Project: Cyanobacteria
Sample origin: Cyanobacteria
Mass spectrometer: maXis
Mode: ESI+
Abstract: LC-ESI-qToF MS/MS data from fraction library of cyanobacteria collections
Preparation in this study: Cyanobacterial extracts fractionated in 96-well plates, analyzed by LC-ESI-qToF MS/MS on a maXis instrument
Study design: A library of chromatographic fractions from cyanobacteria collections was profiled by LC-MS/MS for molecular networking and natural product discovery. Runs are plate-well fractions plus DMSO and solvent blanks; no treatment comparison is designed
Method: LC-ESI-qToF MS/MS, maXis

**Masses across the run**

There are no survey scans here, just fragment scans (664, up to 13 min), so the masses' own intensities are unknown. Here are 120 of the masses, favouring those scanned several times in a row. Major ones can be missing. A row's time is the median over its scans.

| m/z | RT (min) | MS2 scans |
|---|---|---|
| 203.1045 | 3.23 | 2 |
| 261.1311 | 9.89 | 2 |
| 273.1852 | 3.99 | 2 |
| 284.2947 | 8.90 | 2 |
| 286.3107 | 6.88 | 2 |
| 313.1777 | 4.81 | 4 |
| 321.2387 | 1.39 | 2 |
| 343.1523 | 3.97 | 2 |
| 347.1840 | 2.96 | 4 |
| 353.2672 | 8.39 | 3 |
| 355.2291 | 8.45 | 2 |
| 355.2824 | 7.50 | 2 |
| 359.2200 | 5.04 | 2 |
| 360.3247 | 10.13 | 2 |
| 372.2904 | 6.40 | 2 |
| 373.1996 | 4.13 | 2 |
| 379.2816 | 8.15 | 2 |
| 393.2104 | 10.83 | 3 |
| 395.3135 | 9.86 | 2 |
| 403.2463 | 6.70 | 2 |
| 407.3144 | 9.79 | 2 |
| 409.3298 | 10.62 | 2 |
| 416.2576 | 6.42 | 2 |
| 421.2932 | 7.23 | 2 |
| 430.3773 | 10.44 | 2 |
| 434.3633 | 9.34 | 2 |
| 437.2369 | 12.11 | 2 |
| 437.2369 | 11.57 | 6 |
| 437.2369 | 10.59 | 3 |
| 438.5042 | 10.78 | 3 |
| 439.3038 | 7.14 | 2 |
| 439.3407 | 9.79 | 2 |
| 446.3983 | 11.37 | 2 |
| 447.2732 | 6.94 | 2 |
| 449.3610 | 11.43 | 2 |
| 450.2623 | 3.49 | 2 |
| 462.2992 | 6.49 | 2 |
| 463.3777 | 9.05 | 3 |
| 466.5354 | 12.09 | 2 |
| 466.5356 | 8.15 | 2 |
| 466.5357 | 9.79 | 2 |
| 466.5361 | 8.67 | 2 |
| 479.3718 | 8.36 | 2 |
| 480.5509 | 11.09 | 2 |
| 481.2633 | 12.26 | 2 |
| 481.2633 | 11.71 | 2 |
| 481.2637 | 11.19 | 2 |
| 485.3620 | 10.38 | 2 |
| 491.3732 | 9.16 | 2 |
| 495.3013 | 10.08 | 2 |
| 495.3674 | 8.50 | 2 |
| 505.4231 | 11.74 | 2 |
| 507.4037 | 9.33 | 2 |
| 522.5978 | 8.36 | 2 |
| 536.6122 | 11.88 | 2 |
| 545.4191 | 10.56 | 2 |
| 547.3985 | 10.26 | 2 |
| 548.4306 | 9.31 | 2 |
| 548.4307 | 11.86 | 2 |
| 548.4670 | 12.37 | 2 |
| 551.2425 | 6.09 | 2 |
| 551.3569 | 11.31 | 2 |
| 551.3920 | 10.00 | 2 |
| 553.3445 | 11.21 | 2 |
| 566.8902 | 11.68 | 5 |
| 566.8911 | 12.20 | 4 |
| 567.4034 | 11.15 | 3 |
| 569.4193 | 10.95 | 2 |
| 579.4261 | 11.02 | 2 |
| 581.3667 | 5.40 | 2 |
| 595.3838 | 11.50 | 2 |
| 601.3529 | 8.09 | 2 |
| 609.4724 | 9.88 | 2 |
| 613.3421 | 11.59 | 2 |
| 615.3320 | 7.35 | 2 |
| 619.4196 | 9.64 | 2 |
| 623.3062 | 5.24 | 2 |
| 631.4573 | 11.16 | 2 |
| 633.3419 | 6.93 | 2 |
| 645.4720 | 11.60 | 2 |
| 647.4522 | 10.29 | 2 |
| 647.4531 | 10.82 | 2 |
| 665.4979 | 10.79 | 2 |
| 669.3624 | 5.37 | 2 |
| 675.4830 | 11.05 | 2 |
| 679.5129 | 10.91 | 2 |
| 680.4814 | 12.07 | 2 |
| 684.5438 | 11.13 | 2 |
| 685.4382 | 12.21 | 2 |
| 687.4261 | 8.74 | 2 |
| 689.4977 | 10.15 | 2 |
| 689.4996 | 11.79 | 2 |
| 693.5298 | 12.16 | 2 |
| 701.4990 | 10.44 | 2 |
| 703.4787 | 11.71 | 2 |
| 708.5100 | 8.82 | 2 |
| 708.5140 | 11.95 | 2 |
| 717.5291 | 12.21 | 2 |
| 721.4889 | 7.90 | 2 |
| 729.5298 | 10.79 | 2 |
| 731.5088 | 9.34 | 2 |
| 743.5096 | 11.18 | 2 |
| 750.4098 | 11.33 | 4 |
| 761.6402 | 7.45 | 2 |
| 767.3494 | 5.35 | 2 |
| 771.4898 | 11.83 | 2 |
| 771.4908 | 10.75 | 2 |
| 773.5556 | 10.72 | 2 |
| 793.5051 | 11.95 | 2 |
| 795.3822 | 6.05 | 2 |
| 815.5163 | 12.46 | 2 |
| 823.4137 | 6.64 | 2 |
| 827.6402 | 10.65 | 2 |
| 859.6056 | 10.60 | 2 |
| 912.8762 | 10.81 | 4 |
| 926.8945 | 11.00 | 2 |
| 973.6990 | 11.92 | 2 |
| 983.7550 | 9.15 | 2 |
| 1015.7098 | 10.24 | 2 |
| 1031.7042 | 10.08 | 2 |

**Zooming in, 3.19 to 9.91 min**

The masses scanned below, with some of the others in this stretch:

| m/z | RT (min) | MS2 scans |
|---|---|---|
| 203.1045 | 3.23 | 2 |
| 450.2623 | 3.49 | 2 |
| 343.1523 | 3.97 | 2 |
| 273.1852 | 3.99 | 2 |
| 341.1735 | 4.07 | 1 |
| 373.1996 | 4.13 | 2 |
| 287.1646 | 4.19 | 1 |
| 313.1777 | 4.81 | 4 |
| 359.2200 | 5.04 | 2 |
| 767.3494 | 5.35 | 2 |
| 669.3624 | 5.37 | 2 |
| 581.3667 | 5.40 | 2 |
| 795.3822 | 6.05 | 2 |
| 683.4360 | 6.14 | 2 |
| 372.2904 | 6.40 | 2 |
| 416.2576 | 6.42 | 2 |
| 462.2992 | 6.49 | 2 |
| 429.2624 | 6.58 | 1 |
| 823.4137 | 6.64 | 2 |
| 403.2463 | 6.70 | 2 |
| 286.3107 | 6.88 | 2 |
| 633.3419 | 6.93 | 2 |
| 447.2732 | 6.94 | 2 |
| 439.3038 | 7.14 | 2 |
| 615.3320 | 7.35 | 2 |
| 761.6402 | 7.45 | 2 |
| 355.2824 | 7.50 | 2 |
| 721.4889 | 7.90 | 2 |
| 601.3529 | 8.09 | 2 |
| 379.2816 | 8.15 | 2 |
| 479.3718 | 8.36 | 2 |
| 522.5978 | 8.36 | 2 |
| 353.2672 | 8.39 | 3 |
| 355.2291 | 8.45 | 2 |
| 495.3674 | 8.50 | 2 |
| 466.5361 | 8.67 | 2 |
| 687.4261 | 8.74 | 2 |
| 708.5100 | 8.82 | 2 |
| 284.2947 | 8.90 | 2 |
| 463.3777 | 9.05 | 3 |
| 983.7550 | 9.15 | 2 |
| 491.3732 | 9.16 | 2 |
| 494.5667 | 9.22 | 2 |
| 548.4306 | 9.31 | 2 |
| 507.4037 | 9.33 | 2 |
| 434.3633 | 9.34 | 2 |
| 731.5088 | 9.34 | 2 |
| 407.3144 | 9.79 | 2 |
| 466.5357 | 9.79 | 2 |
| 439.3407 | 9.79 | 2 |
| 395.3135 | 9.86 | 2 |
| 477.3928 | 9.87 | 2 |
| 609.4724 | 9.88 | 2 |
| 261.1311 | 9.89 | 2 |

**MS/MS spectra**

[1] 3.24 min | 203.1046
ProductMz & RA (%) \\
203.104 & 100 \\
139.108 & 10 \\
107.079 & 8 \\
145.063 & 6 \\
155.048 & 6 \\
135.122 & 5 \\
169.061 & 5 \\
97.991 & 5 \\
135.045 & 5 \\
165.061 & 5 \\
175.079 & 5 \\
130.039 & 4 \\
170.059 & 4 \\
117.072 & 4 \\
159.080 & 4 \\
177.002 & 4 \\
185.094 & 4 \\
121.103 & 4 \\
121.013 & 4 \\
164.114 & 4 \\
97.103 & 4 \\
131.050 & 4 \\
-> The ion is C11H16NaO2+. Another ion of the same compound would help confirm this.

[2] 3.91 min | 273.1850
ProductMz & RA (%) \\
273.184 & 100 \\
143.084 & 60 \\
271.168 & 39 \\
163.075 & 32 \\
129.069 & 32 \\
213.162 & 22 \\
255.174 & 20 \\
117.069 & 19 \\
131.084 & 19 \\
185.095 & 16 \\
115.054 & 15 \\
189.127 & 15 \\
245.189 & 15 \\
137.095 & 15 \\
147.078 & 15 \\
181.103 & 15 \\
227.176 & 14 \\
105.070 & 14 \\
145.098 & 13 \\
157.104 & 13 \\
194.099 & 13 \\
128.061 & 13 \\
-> Ion formula probably C18H25O2+. (p = 0.79).
Peak formulas, by exact mass: 105.070 C8H9+ (loss of C10H16O2); 115.054 C9H7+ (loss of C9H18O2); 117.069 C9H9+ (loss of C9H16O2); 129.069 C10H9+ (loss of C8H16O2); 131.084 C10H11+ (loss of C8H14O2); 137.095 C9H13O+ (loss of C9H12O); 143.084 C11H11+ (loss of C7H14O2); 163.075 C10H11O2+ (loss of C8H14); 185.095 C13H13O+ (loss of C5H12O); 189.127 C13H17O+ (loss of C5H8O); 213.162 C16H21+ (loss of C2H4O2); 245.189 C17H25O+ (loss of CO); 255.174 C18H23O+ (loss of H2O); 273.184 precursor

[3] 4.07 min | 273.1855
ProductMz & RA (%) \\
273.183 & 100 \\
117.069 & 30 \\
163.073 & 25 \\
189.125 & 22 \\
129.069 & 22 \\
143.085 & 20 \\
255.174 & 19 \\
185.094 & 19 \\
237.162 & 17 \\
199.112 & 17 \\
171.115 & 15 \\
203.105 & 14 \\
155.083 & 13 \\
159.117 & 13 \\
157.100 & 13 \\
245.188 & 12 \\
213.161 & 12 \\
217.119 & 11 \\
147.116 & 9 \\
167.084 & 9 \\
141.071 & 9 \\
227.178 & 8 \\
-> Ion formula probably C18H25O2+. (p = 0.87).
Peak formulas, by exact mass: 117.069 C9H9+ (loss of C9H16O2); 129.069 C10H9+ (loss of C8H16O2); 141.071 C11H9+ (loss of C7H16O2); 143.085 C11H11+ (loss of C7H14O2); 147.116 C11H15+ (loss of C7H10O2); 157.100 C12H13+ (loss of C6H12O2); 159.117 C12H15+ (loss of C6H10O2); 171.115 C13H15+ (loss of C5H10O2); 189.125 C13H17O+ (loss of C5H8O); 199.112 C14H15O+ (loss of C4H10O); 203.105 C13H15O2+ (loss of C5H10); 213.161 C16H21+ (loss of C2H4O2); 227.178 C17H23+ (loss of CH2O2); 237.162 C18H21+ (loss of 2 H2O); 245.188 C17H25O+ (loss of CO); 255.174 C18H23O+ (loss of H2O); 273.183 precursor

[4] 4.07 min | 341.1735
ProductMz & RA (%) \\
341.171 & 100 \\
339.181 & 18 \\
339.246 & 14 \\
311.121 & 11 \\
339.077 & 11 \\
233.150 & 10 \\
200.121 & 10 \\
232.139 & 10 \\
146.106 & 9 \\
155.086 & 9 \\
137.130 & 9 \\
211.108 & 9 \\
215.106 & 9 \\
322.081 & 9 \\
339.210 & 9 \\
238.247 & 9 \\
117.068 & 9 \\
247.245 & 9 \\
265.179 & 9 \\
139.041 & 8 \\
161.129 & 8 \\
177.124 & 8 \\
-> Ion formula probably C19H26NaO4+. Another ion of the same compound would help confirm this.

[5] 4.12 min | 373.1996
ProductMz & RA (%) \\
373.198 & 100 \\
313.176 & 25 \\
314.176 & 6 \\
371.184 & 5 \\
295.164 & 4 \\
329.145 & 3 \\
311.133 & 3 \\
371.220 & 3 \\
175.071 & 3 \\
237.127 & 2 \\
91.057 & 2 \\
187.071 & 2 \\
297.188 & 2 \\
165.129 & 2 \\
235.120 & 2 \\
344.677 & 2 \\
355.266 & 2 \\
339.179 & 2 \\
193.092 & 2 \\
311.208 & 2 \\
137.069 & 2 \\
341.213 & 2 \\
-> Ion formula probably C20H30NaO5+. (p = 0.84).
Peak formulas, by exact mass: 165.129 C11H17O+; 175.071 C9H12NaO2+ (loss of C11H18O3); 187.071 C10H12NaO2+ (loss of C10H18O3); 295.164 C18H24NaO2+ (loss of C2H6O3); 297.188 C20H25O2+; 313.176 C18H26NaO3+ (loss of C2H4O2); 373.198 precursor

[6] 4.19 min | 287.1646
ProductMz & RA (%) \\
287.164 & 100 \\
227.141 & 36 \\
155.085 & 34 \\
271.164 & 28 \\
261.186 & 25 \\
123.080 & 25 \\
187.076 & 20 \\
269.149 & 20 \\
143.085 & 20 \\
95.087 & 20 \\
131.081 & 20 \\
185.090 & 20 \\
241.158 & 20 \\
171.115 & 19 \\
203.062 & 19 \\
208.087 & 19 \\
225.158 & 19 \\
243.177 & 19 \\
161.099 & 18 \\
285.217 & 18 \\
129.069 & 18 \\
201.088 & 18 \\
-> Ion formula probably C18H23O3+.

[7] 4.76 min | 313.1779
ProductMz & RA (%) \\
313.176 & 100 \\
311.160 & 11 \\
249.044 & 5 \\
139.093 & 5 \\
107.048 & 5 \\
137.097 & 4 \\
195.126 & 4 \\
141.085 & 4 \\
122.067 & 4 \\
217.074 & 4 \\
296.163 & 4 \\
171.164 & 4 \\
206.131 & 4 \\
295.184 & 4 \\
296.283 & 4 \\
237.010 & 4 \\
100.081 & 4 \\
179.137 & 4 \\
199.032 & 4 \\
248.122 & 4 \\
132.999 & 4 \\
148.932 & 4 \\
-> Ion formula probably C18H26NaO3+. Another ion of the same compound would help confirm this.

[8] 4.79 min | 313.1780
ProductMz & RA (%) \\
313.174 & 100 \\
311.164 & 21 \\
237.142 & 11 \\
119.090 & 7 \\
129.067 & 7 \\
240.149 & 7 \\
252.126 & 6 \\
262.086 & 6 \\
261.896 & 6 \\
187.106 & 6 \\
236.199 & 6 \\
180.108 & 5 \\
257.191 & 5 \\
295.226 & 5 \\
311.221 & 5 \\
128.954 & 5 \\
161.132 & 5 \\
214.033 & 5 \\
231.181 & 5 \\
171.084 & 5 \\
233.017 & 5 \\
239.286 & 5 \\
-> Ion formula probably C18H26NaO3+. Another ion of the same compound would help confirm this.

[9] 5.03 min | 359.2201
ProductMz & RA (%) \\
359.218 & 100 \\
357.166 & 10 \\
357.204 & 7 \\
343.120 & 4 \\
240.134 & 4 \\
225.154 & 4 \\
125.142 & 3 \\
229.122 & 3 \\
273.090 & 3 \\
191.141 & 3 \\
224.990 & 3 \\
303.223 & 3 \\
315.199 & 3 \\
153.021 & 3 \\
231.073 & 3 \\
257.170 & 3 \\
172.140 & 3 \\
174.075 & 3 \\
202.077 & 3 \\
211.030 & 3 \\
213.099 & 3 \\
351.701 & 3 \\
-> Ion formula probably C22H31O4+. This scan alone may not settle the call.

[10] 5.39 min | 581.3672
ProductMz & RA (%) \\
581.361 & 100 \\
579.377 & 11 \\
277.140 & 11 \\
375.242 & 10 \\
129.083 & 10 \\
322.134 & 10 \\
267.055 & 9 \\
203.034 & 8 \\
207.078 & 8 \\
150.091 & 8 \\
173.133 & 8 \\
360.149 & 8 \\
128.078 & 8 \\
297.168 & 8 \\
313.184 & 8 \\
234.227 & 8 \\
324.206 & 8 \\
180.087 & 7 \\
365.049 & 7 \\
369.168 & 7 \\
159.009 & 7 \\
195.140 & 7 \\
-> Ion formula probably C30H54NaO9+. Another ion of the same compound would help confirm this.

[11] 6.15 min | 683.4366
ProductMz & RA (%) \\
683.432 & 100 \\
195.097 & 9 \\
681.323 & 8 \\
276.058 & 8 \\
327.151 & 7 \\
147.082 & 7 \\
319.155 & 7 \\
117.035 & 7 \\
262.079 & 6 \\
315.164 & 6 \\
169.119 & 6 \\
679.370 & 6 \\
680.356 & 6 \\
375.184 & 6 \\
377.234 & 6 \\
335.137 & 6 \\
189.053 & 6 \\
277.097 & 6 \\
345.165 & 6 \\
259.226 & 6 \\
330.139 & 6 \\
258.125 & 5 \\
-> Ion formula probably C35H64NaO11+. Another ion of the same compound would help confirm this. (p = 0.70).
Peak formulas, by exact mass: 147.082 C10H11O+; 169.119 C8H18NaO2+; 195.097 C9H16NaO3+; 259.226 C15H31O3+; 315.164 C12H27O9+; 683.432 precursor

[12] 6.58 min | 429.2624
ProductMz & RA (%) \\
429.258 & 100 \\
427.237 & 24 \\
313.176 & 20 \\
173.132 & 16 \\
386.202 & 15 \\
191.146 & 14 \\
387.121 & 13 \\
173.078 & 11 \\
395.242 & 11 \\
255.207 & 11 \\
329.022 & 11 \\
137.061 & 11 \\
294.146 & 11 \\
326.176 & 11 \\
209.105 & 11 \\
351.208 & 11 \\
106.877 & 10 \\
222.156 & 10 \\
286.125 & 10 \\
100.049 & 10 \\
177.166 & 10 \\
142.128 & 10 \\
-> Ion formula probably C24H38NaO5+. This scan alone may not settle the call.

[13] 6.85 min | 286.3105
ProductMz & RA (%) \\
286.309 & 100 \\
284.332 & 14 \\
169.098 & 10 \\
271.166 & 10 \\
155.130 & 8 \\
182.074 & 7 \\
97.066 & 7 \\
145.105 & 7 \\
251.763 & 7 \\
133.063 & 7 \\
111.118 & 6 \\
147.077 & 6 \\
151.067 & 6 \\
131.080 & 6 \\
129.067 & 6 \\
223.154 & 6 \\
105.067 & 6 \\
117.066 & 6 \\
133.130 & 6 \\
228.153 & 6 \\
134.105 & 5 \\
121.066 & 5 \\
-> Ion formula probably C18H40NO+. This scan alone may not settle the call.

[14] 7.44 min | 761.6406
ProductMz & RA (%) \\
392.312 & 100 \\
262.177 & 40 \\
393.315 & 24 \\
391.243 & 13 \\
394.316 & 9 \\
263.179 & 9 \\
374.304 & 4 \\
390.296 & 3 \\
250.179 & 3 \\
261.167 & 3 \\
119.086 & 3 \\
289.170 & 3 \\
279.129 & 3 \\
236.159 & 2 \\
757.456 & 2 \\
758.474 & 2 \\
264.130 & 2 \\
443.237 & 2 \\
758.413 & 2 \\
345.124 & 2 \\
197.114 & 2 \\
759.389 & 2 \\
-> Ion formula probably C44H86N2NaO6+. This scan alone may not settle the call. (p = 0.78).
Peak formulas, by exact mass: 262.177 C14H25NNaO2+

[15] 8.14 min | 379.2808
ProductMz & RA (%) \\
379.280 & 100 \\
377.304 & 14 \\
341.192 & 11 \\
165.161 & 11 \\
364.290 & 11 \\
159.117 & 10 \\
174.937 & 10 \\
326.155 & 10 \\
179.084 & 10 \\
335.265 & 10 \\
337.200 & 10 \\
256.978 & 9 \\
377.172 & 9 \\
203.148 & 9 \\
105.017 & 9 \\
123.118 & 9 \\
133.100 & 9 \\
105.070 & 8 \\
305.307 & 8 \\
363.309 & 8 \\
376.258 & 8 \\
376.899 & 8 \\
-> The ion is C21H40NaO4+. Another ion of the same compound would help confirm this.

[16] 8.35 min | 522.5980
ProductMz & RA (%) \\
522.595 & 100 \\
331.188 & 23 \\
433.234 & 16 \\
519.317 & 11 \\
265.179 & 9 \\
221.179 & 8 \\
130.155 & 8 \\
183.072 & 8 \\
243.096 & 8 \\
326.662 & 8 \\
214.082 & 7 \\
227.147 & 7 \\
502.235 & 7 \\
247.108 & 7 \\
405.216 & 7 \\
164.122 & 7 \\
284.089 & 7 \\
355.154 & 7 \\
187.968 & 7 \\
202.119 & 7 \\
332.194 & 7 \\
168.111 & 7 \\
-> Ion formula probably C36H76N+. This scan alone may not settle the call.

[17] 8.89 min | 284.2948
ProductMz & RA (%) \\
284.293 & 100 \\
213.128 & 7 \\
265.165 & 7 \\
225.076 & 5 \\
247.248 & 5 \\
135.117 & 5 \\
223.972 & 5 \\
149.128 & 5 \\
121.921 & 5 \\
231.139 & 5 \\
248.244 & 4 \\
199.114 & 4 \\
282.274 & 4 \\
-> Ion formula probably C18H38NO+.

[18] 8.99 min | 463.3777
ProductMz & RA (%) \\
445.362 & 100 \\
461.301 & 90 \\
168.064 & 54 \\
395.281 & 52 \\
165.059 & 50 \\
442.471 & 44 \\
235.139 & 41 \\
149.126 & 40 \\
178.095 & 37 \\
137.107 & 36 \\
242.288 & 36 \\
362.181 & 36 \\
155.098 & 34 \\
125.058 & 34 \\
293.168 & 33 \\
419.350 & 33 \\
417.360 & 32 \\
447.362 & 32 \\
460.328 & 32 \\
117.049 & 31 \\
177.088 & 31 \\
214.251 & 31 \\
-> Ion formula probably C29H51O4+. This scan alone may not settle the call. Some main peaks are unassigned, so the spectrum may be mixed.

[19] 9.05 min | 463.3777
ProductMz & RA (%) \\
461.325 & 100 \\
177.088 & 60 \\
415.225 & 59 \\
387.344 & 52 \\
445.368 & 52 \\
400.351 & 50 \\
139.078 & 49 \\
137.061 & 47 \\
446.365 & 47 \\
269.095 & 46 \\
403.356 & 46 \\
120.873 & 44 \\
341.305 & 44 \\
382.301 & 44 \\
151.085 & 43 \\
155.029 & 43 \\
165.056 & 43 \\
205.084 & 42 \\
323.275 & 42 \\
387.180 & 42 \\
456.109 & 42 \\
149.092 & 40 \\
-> Ion formula probably C29H51O4+. Some main peaks are unassigned, so the spectrum may be mixed.

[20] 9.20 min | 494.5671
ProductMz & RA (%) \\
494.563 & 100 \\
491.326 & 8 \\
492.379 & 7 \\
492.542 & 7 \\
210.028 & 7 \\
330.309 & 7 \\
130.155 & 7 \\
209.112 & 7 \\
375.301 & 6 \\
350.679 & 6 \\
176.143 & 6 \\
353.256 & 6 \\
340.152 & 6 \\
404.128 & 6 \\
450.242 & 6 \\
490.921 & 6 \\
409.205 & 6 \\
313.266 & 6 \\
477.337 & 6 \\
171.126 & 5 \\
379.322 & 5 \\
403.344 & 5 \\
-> Ion formula probably C34H72N+. This scan alone may not settle the call.

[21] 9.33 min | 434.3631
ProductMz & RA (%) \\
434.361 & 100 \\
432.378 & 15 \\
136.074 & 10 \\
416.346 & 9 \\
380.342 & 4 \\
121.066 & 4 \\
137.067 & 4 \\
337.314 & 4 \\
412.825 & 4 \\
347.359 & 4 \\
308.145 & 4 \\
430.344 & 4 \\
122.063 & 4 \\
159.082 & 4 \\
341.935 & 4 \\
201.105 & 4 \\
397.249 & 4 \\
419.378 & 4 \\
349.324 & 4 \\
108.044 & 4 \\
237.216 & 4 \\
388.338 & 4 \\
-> Ion formula probably C27H48NO3+. This scan alone may not settle the call.

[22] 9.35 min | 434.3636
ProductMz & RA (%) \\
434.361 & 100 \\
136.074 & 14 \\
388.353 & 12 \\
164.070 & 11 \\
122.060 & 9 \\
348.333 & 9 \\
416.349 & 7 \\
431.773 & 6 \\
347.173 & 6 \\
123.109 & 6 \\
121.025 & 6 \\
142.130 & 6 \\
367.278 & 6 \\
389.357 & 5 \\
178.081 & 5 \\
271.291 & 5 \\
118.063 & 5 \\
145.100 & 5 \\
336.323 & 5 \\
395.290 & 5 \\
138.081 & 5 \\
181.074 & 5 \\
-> Ion formula probably C27H48NO3+.

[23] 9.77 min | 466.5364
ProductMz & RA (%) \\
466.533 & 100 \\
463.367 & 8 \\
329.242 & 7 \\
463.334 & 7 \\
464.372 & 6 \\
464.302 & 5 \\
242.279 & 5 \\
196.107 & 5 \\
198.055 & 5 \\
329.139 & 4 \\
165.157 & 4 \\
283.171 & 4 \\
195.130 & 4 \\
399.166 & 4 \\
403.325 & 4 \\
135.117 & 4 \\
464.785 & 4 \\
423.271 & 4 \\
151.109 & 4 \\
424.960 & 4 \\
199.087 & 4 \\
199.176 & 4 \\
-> Ion formula probably C32H68N+. This scan alone may not settle the call.

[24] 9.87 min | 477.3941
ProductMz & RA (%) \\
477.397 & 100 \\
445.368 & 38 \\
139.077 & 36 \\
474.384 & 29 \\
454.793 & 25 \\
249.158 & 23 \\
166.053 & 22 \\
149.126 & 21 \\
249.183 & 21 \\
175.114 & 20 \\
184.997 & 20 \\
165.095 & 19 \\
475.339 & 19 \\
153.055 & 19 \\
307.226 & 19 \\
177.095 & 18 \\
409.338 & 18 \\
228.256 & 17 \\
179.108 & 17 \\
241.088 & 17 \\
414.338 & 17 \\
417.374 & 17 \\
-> Ion formula probably C30H53O4+. Some main peaks are unassigned, so the spectrum may be mixed.

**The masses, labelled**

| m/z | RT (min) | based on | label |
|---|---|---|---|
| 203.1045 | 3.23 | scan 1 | probably C11H16NaO2+ |
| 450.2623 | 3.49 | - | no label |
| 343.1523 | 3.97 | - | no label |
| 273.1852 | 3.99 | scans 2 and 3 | tentatively C18H25O2+ |
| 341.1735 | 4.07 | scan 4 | tentatively C19H26NaO4+ |
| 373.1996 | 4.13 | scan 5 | tentatively C20H30NaO5+ |
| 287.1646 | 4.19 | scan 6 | tentatively C18H23O3+ |
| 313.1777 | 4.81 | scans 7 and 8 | tentatively C18H26NaO3+ |
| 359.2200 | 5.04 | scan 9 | tentatively C22H31O4+ |
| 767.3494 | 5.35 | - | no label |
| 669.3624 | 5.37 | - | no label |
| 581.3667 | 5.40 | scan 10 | tentatively C30H54NaO9+ |
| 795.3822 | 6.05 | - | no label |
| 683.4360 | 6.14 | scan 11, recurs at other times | tentatively C35H64NaO11+ (perhaps background, or a peak's tail) |
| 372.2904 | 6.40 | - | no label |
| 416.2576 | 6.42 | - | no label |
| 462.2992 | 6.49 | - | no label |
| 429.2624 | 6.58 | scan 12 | tentatively C24H38NaO5+ |
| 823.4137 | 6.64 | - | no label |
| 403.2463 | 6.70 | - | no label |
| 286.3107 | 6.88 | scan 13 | tentatively C18H40NO+ |
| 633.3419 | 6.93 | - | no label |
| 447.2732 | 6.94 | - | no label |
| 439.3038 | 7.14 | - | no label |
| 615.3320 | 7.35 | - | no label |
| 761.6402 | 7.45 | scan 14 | tentatively C44H86N2NaO6+ |
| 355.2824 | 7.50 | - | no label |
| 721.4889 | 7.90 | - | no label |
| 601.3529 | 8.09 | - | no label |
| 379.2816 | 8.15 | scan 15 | probably C21H40NaO4+ |
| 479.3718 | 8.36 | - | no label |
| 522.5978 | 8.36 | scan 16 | tentatively C36H76N+ |
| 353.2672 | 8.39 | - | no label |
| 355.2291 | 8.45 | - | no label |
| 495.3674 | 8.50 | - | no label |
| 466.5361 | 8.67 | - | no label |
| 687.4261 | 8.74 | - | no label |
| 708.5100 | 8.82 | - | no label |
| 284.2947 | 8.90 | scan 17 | tentatively C18H38NO+ |
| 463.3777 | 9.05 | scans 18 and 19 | tentatively C29H51O4+ (the spectrum may be mixed) |
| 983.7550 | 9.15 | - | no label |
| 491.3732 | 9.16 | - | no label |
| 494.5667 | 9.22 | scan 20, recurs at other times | tentatively C34H72N+ (perhaps background, or a peak's tail) |
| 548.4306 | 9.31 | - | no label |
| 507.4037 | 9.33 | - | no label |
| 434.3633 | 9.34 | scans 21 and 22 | tentatively C27H48NO3+ |
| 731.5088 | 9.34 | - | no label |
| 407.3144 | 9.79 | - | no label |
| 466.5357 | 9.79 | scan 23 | tentatively C32H68N+ |
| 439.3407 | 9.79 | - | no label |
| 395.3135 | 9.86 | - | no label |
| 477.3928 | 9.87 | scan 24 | tentatively C30H53O4+ (the spectrum may be mixed) |
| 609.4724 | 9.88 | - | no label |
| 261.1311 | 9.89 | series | likely an ethoxylated polymer, one of a series with steps of C2H4O |